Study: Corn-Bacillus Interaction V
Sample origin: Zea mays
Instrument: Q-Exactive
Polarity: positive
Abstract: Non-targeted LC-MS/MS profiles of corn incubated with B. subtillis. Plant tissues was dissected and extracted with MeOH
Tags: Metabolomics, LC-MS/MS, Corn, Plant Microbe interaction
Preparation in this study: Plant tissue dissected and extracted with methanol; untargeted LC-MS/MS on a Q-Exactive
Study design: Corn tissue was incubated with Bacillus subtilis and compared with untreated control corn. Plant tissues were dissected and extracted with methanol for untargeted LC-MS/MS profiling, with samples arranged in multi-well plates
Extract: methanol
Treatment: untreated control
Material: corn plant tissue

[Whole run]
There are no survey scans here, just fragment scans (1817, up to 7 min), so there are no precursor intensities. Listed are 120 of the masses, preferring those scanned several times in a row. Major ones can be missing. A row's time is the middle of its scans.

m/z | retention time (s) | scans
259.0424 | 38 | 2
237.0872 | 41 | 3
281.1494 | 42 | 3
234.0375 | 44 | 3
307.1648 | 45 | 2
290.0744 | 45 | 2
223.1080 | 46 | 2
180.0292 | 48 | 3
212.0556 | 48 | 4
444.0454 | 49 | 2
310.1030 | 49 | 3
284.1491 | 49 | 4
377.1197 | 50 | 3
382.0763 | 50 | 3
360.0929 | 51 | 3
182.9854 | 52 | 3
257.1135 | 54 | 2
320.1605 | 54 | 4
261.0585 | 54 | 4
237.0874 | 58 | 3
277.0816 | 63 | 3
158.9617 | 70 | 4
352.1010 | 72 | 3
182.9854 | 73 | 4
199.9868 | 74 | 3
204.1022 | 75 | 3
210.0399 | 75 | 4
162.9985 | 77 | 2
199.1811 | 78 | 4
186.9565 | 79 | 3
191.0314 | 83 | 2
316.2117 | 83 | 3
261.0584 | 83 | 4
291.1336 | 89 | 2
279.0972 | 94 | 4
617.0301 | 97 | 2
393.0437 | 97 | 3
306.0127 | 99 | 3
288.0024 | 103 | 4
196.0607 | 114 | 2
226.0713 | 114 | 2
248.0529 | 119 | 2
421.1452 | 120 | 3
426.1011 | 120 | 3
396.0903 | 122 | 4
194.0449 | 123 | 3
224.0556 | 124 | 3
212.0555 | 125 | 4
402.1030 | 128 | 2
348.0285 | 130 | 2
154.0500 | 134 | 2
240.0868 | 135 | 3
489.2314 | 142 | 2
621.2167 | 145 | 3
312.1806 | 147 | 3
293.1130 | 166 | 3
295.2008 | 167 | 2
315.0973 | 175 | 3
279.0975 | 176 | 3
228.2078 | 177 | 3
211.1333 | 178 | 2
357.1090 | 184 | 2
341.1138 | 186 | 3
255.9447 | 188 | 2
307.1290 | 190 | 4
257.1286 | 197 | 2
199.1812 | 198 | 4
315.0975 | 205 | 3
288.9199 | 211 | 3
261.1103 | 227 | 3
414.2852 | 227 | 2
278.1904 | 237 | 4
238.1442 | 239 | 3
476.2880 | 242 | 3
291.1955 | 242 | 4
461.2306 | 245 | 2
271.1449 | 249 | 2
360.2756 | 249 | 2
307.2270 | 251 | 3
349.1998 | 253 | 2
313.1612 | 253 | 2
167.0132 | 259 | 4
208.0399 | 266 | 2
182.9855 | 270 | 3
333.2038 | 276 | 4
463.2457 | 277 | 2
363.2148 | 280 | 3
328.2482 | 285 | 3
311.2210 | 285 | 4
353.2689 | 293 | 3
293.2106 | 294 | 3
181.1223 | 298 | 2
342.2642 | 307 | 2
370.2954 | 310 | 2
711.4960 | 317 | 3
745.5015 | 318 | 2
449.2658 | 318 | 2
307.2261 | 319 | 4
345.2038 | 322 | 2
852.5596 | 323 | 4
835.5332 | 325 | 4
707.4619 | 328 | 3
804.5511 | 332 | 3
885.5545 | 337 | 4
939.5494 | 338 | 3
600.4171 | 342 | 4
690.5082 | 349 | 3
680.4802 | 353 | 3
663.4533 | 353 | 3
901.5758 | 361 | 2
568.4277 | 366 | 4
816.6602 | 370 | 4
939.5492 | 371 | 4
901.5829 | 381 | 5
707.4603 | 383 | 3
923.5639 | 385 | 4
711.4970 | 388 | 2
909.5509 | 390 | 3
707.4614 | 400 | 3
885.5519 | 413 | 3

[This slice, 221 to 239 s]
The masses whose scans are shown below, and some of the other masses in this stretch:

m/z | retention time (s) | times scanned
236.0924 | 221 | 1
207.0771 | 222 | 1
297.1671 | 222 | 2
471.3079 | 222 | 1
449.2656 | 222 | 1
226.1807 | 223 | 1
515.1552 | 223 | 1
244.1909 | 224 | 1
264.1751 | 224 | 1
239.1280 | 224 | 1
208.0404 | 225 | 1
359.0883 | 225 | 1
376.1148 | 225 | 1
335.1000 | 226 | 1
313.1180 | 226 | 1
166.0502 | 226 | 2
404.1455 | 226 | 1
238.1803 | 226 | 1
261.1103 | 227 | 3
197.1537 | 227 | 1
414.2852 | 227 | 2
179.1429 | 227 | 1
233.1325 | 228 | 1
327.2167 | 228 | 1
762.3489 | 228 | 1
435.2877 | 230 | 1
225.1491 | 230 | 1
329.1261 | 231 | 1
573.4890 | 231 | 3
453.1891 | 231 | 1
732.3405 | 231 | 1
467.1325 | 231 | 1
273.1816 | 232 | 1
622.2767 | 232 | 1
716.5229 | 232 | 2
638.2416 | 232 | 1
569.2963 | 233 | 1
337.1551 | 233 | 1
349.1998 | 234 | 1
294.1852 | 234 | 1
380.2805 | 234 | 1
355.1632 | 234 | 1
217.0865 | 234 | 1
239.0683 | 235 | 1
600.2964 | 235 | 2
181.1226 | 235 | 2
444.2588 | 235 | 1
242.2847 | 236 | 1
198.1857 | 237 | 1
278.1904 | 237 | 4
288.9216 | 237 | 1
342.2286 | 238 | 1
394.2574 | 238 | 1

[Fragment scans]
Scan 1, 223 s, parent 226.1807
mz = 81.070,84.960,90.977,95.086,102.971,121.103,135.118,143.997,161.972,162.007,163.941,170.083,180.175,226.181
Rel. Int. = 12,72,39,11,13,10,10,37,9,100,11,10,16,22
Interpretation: Composition C13H24NO2+; not identified further. This scan alone may not settle the call. Much of the strong signal is not assigned to this ion.

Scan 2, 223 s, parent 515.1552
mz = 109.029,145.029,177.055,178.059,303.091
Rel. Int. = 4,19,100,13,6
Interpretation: C26H27O11+; most likely C26H26O11 as [M+H]+. No structure assigned. Confidence 0.71. Likely class: Cinnamic acids and derivatives.
Candidates for C26H28O12 [M+H-H2O]+, with the chance of each: 9% COc1cc(C=CC(=O)OC2C(O)C(O)C(O)C(OC(=O)C=Cc3ccc(O)c(OC)c3)C2O)ccc1O | 6% COc1cc(C=CC(=O)OC2C(O)C(O)C(OC(=O)C=Cc3ccc(O)c(OC)c3)C(O)C2O)ccc1O | 85% other
Peak formulas, by exact mass: m/z 145.029 C9H5O2+ | m/z 177.055 C10H9O3+

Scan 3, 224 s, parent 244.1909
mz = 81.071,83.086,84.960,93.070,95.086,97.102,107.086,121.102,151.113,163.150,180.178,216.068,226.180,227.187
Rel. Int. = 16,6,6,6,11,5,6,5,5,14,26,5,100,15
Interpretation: C13H26NO3+; most likely C13H25NO3 as [M+H]+. No structure assigned. Confidence 0.94.
Candidates for C13H25NO3 [M+H]+, with the chance of each: 21% 13-amino-13-oxotridecanoic acid, NC(=O)CCCCCCCCCCCC(=O)O (in silico) | 79% other
Peak formulas, by exact mass: m/z 81.071 C6H9+ | m/z 83.086 C6H11+ | m/z 93.070 C7H9+ | m/z 95.086 C7H11+ | m/z 97.102 C7H13+ | m/z 107.086 C8H11+ | m/z 121.102 C9H13+ | m/z 226.180 C13H24NO2+ (H2O lost)

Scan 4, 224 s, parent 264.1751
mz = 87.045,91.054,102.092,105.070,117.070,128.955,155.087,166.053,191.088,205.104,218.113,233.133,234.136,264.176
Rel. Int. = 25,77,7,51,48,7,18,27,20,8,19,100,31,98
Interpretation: Composition C19H22N+; not identified further. This scan alone may not settle the call. Confidence 0.98.
Peak formulas, by exact mass: m/z 91.054 C7H7+ | m/z 105.070 C8H9+ | m/z 117.070 C9H9+ | m/z 233.133 C18H17+ (CH5N lost) | m/z 264.176 C19H22N+ precursor

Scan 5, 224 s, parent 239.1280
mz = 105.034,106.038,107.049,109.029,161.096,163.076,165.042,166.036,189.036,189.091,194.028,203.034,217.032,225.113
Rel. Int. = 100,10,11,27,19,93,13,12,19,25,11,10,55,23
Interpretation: Ion formula probably C13H19O4+. Confidence 0.83.
Peak formulas, by exact mass: m/z 105.034 C7H5O+ | m/z 107.049 C7H7O+ | m/z 109.029 C6H5O2+ | m/z 161.096 C11H13O+ (C2H6O3 lost) | m/z 163.076 C10H11O2+ (C3H8O2 lost) | m/z 189.091 C12H13O2+ | m/z 225.113 C12H17O4+ (CH2 lost)

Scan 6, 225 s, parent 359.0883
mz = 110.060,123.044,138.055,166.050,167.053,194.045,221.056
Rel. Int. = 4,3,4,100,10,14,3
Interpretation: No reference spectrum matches. Ranked ion formulas (unconfirmed): C12H20N2NaO7S+, score 0.37.

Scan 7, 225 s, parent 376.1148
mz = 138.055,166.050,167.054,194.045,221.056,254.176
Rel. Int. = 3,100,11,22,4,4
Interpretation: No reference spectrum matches. Ranked ion formulas (unconfirmed): C15H20F2N3O4S+, score 0.46.

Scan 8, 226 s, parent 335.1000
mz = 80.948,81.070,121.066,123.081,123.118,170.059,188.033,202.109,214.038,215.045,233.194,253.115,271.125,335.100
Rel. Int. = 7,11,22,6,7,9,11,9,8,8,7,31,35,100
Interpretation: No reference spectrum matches. Formula: undetermined. Low-mass fragments fit 123.081 C8H11O+, 81.070 C6H9+.

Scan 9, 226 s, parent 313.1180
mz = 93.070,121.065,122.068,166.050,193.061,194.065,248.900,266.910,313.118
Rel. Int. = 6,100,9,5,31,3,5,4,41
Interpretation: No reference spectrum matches. Ranked ion formulas (unconfirmed): C17H17N2O4+, score 0.78. If right, neutral C17H16N2O4, [M+H]+. If C17H17N2O4+: assigned product ions: 193.061 C9H9N2O3+, 166.050 C8H8NO3+, 121.065 C8H9O+, 93.070 C7H9+.

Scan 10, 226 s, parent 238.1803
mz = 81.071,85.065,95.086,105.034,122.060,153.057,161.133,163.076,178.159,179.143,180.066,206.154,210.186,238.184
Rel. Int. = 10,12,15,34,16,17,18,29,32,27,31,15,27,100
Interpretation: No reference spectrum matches. Formula: undetermined. Losses from the precursor: CO to 210.186, CH4O to 206.154, C2H4O2 to 178.159. Low-mass fragments fit 161.133 C12H17+, 95.086 C7H11+, 85.065 C5H9O+, 81.071 C6H9+.

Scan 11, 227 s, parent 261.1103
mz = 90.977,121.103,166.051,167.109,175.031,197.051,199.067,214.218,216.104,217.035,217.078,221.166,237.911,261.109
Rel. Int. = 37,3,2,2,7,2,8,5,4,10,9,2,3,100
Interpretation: Ion formula probably C13H18NaO4+. This scan alone may not settle the call.

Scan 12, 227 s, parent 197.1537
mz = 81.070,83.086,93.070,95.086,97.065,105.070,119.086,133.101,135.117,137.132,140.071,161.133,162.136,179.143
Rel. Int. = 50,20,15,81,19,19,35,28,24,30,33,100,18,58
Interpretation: Composition C12H21O2+; not identified further. Confidence 1.00.
Peak formulas, by exact mass: m/z 81.070 C6H9+ | m/z 83.086 C6H11+ | m/z 93.070 C7H9+ | m/z 95.086 C7H11+ | m/z 97.065 C6H9O+ | m/z 105.070 C8H9+ | m/z 119.086 C9H11+ | m/z 133.101 C10H13+ | m/z 135.117 C10H15+ (C2H6O2 lost) | m/z 137.132 C10H17+ (C2H4O2 lost) | m/z 161.133 C12H17+ (2 H2O lost) | m/z 179.143 C12H19O+ (H2O lost)

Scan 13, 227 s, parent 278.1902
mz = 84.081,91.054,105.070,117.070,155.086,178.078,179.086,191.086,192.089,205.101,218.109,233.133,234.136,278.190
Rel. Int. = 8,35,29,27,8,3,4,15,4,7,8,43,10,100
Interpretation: Composition C20H24N+; not identified further. Confidence 1.00. Likely class: Dibenzocycloheptenes.
Peak formulas, by exact mass: m/z 84.081 C5H10N+ | m/z 91.054 C7H7+ | m/z 105.070 C8H9+ | m/z 117.070 C9H9+ | m/z 155.086 C12H11+ | m/z 179.086 C14H11+ (C6H13N lost) | m/z 191.086 C15H11+ (C5H13N lost) | m/z 205.101 C16H13+ (C4H11N lost) | m/z 218.109 C17H14+• | m/z 233.133 C18H17+ (C2H7N lost) | m/z 278.190 C20H24N+ precursor

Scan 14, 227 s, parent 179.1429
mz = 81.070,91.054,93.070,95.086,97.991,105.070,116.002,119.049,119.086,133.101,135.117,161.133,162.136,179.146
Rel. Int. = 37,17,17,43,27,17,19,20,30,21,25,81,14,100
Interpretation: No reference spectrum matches. Ranked ion formulas (unconfirmed): C12H19O+, score 0.94. If C12H19O+: assigned product ions: 161.133 C12H17+, 135.117 C10H15+, 133.101 C10H13+, 119.086 C9H11+, 105.070 C8H9+, 95.086 C7H11+, 93.070 C7H9+, 91.054 C7H7+, 81.070 C6H9+. Losses from the precursor: H2O to 161.133, C2H6O to 133.101.

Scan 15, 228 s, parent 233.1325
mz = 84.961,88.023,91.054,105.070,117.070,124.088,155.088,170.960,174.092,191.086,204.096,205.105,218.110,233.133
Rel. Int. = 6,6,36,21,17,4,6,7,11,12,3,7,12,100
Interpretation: Composition C18H17+; not identified further. Confidence 1.00.
Peak formulas, by exact mass: m/z 91.054 C7H7+ | m/z 105.070 C8H9+ | m/z 117.070 C9H9+ | m/z 191.086 C15H11+ (C3H6 lost) | m/z 218.110 C17H14+• | m/z 233.133 C18H17+ precursor

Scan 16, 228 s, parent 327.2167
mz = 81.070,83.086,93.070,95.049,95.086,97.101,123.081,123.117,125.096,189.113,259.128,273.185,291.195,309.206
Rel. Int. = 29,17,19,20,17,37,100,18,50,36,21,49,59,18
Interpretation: C18H31O5+; most likely C18H30O5 as [M+H]+. No structure assigned. Confidence 0.74.
Peak formulas, by exact mass: m/z 81.070 C6H9+ | m/z 83.086 C6H11+ | m/z 93.070 C7H9+ | m/z 95.049 C6H7O+ | m/z 95.086 C7H11+ | m/z 97.101 C7H13+ | m/z 123.081 C8H11O+ | m/z 123.117 C9H15+ | m/z 125.096 C8H13O+ | m/z 189.113 C9H17O4+ | m/z 273.185 C18H25O2+ (3 H2O lost) | m/z 291.195 C18H27O3+ (2 H2O lost) | m/z 309.206 C18H29O4+ (H2O lost)

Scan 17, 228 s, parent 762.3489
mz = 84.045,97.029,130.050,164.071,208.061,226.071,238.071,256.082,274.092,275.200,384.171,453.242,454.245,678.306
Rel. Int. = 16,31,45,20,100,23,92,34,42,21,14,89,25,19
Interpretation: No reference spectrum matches. Formula: undetermined. Low-mass fragments fit 130.050 C5H8NO3+, 97.029 C5H5O2+, 84.045 C4H6NO+. Commonly read as 84.045 (glutamate or glutamine fragment), though other structures fit.

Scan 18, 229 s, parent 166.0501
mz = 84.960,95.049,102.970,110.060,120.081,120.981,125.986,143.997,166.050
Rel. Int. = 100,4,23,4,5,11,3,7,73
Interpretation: Reads as calcium adduct ion (CaC2H12N3O3+). Confidence 0.59.

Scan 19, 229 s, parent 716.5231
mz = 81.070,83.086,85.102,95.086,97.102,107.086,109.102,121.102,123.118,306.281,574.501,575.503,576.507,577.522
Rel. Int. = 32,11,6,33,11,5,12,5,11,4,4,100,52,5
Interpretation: [M+H]+ of PE 34:2, C39H74NO8P (rule-based lipid annotation).
Peak formulas, by exact mass: m/z 81.070 C6H9+ | m/z 83.086 C6H11+ | m/z 85.102 C6H13+ | m/z 95.086 C7H11+ | m/z 107.086 C8H11+ | m/z 575.503 C37H67O4+ | m/z 577.522 C37H69O4+

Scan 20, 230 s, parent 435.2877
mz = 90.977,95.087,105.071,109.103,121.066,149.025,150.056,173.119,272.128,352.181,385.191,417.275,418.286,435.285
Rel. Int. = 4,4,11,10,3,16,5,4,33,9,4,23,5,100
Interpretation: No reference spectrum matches. Formula: undetermined. Low-mass fragments fit 121.066 C8H9O+.

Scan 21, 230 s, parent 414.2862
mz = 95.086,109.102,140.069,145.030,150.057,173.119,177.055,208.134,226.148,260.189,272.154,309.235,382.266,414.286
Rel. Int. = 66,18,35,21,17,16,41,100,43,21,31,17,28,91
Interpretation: Ion formula probably C22H40NO6+. This scan alone may not settle the call.

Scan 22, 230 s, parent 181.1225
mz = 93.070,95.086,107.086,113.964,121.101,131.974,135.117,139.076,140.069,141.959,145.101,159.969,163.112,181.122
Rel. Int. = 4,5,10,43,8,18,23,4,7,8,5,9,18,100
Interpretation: C11H17O2+; most likely C11H16O2 as [M+H]+. No structure assigned.

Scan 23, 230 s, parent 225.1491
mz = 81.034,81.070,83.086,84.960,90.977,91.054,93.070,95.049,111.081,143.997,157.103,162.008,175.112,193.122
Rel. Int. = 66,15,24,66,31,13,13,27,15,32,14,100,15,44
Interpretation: C13H21O3+; most likely C13H20O3 as [M+H]+. No structure assigned. Confidence 0.81.
Candidates for C13H20O3 [M+H]+, with the chance of each: 38% methyl 8-(furan-2-yl)octanoate, COC(=O)CCCCCCCc1ccco1 | 62% other
Peak formulas, by exact mass: m/z 81.034 C5H5O+ | m/z 81.070 C6H9+ | m/z 83.086 C6H11+ | m/z 91.054 C7H7+ | m/z 93.070 C7H9+ | m/z 95.049 C6H7O+ | m/z 111.081 C7H11O+ | m/z 175.112 C12H15O+ | m/z 193.122 C12H17O2+ (CH4O lost)

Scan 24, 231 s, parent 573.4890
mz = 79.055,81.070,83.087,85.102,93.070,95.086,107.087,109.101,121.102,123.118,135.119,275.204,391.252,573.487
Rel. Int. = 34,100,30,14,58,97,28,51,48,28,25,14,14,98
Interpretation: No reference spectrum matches. Formula: undetermined. Low-mass fragments fit 121.102 C9H13+, 109.101 C8H13+, 95.086 C7H11+, 93.070 C7H9+, 85.102 C6H13+, 81.070 C6H9+, 79.055 C6H7+.

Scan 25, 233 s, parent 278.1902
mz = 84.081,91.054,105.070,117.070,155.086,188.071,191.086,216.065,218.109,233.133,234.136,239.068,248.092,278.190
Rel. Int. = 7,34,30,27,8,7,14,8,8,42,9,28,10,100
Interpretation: Composition C20H24N+; not identified further. Confidence 1.00.
Peak formulas, by exact mass: m/z 84.081 C5H10N+ | m/z 91.054 C7H7+ | m/z 105.070 C8H9+ | m/z 117.070 C9H9+ | m/z 155.086 C12H11+ | m/z 191.086 C15H11+ (C5H13N lost) | m/z 218.109 C17H14+• | m/z 233.133 C18H17+ (C2H7N lost) | m/z 278.190 C20H24N+ precursor

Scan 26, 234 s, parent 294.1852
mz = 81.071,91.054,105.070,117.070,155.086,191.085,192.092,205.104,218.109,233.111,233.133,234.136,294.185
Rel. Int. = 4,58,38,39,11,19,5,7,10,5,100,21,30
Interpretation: Composition C20H24NO+; not identified further. Confidence 1.00.
Peak formulas, by exact mass: m/z 81.071 C6H9+ | m/z 91.054 C7H7+ | m/z 105.070 C8H9+ | m/z 117.070 C9H9+ | m/z 155.086 C12H11+ | m/z 191.085 C15H11+ | m/z 233.133 C18H17+ (C2H7NO lost) | m/z 294.185 C20H24NO+ precursor

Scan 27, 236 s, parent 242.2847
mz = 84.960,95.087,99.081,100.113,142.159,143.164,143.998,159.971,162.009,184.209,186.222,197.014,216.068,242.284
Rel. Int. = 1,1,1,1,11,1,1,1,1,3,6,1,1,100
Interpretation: Best structure, with high confidence: Tetrabutylammonium, CCCC[N+](CCCC)(CCCC)CCCC (C16H36N, [M]+). Confidence 0.92.
Candidates for C16H36N [M]+, with the chance of each: 92% Tetrabutylammonium, CCCC[N+](CCCC)(CCCC)CCCC | 8% other
Peak formulas, by exact mass: m/z 100.113 C6H14N+ | m/z 142.159 C9H20N+ | m/z 186.222 C12H28N+ (C4H8 lost) | m/z 242.284 C16H36N+ precursor

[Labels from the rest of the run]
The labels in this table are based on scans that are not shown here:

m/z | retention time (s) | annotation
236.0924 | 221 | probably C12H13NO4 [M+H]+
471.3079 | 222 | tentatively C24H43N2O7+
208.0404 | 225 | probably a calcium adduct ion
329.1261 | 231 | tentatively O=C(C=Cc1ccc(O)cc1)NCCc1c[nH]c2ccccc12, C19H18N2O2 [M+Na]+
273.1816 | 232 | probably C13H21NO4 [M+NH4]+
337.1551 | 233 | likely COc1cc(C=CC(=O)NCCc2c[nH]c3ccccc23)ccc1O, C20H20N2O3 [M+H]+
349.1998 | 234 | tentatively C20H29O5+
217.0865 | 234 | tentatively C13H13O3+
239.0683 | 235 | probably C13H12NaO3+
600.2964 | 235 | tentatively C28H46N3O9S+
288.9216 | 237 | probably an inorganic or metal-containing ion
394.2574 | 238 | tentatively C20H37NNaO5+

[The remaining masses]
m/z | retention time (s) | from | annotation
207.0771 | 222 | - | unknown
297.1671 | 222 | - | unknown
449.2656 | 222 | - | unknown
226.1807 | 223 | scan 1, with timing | probably [M+H-H2O]+ of the molecule that gives 244.1909 (C13H25NO3)
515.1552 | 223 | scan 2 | probably C26H26O11 [M+H]+
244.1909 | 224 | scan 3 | probably C13H25NO3 [M+H]+
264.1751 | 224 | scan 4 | probably C19H22N+
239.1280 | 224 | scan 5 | tentatively C13H19O4+
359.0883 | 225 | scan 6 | unknown
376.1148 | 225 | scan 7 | unknown
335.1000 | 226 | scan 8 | unknown
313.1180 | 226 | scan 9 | unknown
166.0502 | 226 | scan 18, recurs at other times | probably a calcium adduct ion (perhaps background, or a peak's tail)
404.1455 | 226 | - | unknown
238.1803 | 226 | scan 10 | unknown
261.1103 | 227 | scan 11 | tentatively C13H18NaO4+
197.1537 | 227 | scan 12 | C12H21O2+
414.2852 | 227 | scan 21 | tentatively C22H40NO6+
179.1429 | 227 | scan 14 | unknown
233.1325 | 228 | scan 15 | C18H17+
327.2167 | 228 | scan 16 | probably C18H30O5 [M+H]+
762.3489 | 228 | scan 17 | unknown
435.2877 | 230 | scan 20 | unknown
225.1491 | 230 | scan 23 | probably C13H20O3 [M+H]+
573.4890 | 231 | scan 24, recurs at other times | unknown (perhaps background, or a peak's tail)
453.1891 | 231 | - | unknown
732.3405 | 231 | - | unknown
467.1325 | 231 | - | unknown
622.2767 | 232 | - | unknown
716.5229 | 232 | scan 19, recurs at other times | PE 34:2, C39H74NO8P [M+H]+ (perhaps background, or a peak's tail)
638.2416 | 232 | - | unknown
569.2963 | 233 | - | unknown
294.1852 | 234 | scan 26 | C20H24NO+
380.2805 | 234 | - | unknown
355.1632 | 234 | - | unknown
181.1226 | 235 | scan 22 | probably C11H16O2 [M+H]+
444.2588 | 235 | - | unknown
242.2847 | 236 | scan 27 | Tetrabutylammonium, C16H36N [M]+, usually a lab contaminant
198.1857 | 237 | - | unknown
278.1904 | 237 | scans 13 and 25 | C20H24N+
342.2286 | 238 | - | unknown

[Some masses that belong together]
- At 224 s, 2 masses probably come from one molecule, C13H25NO3: 244.1909 [M+H]+ and 226.1807 [M+H-H2O]+.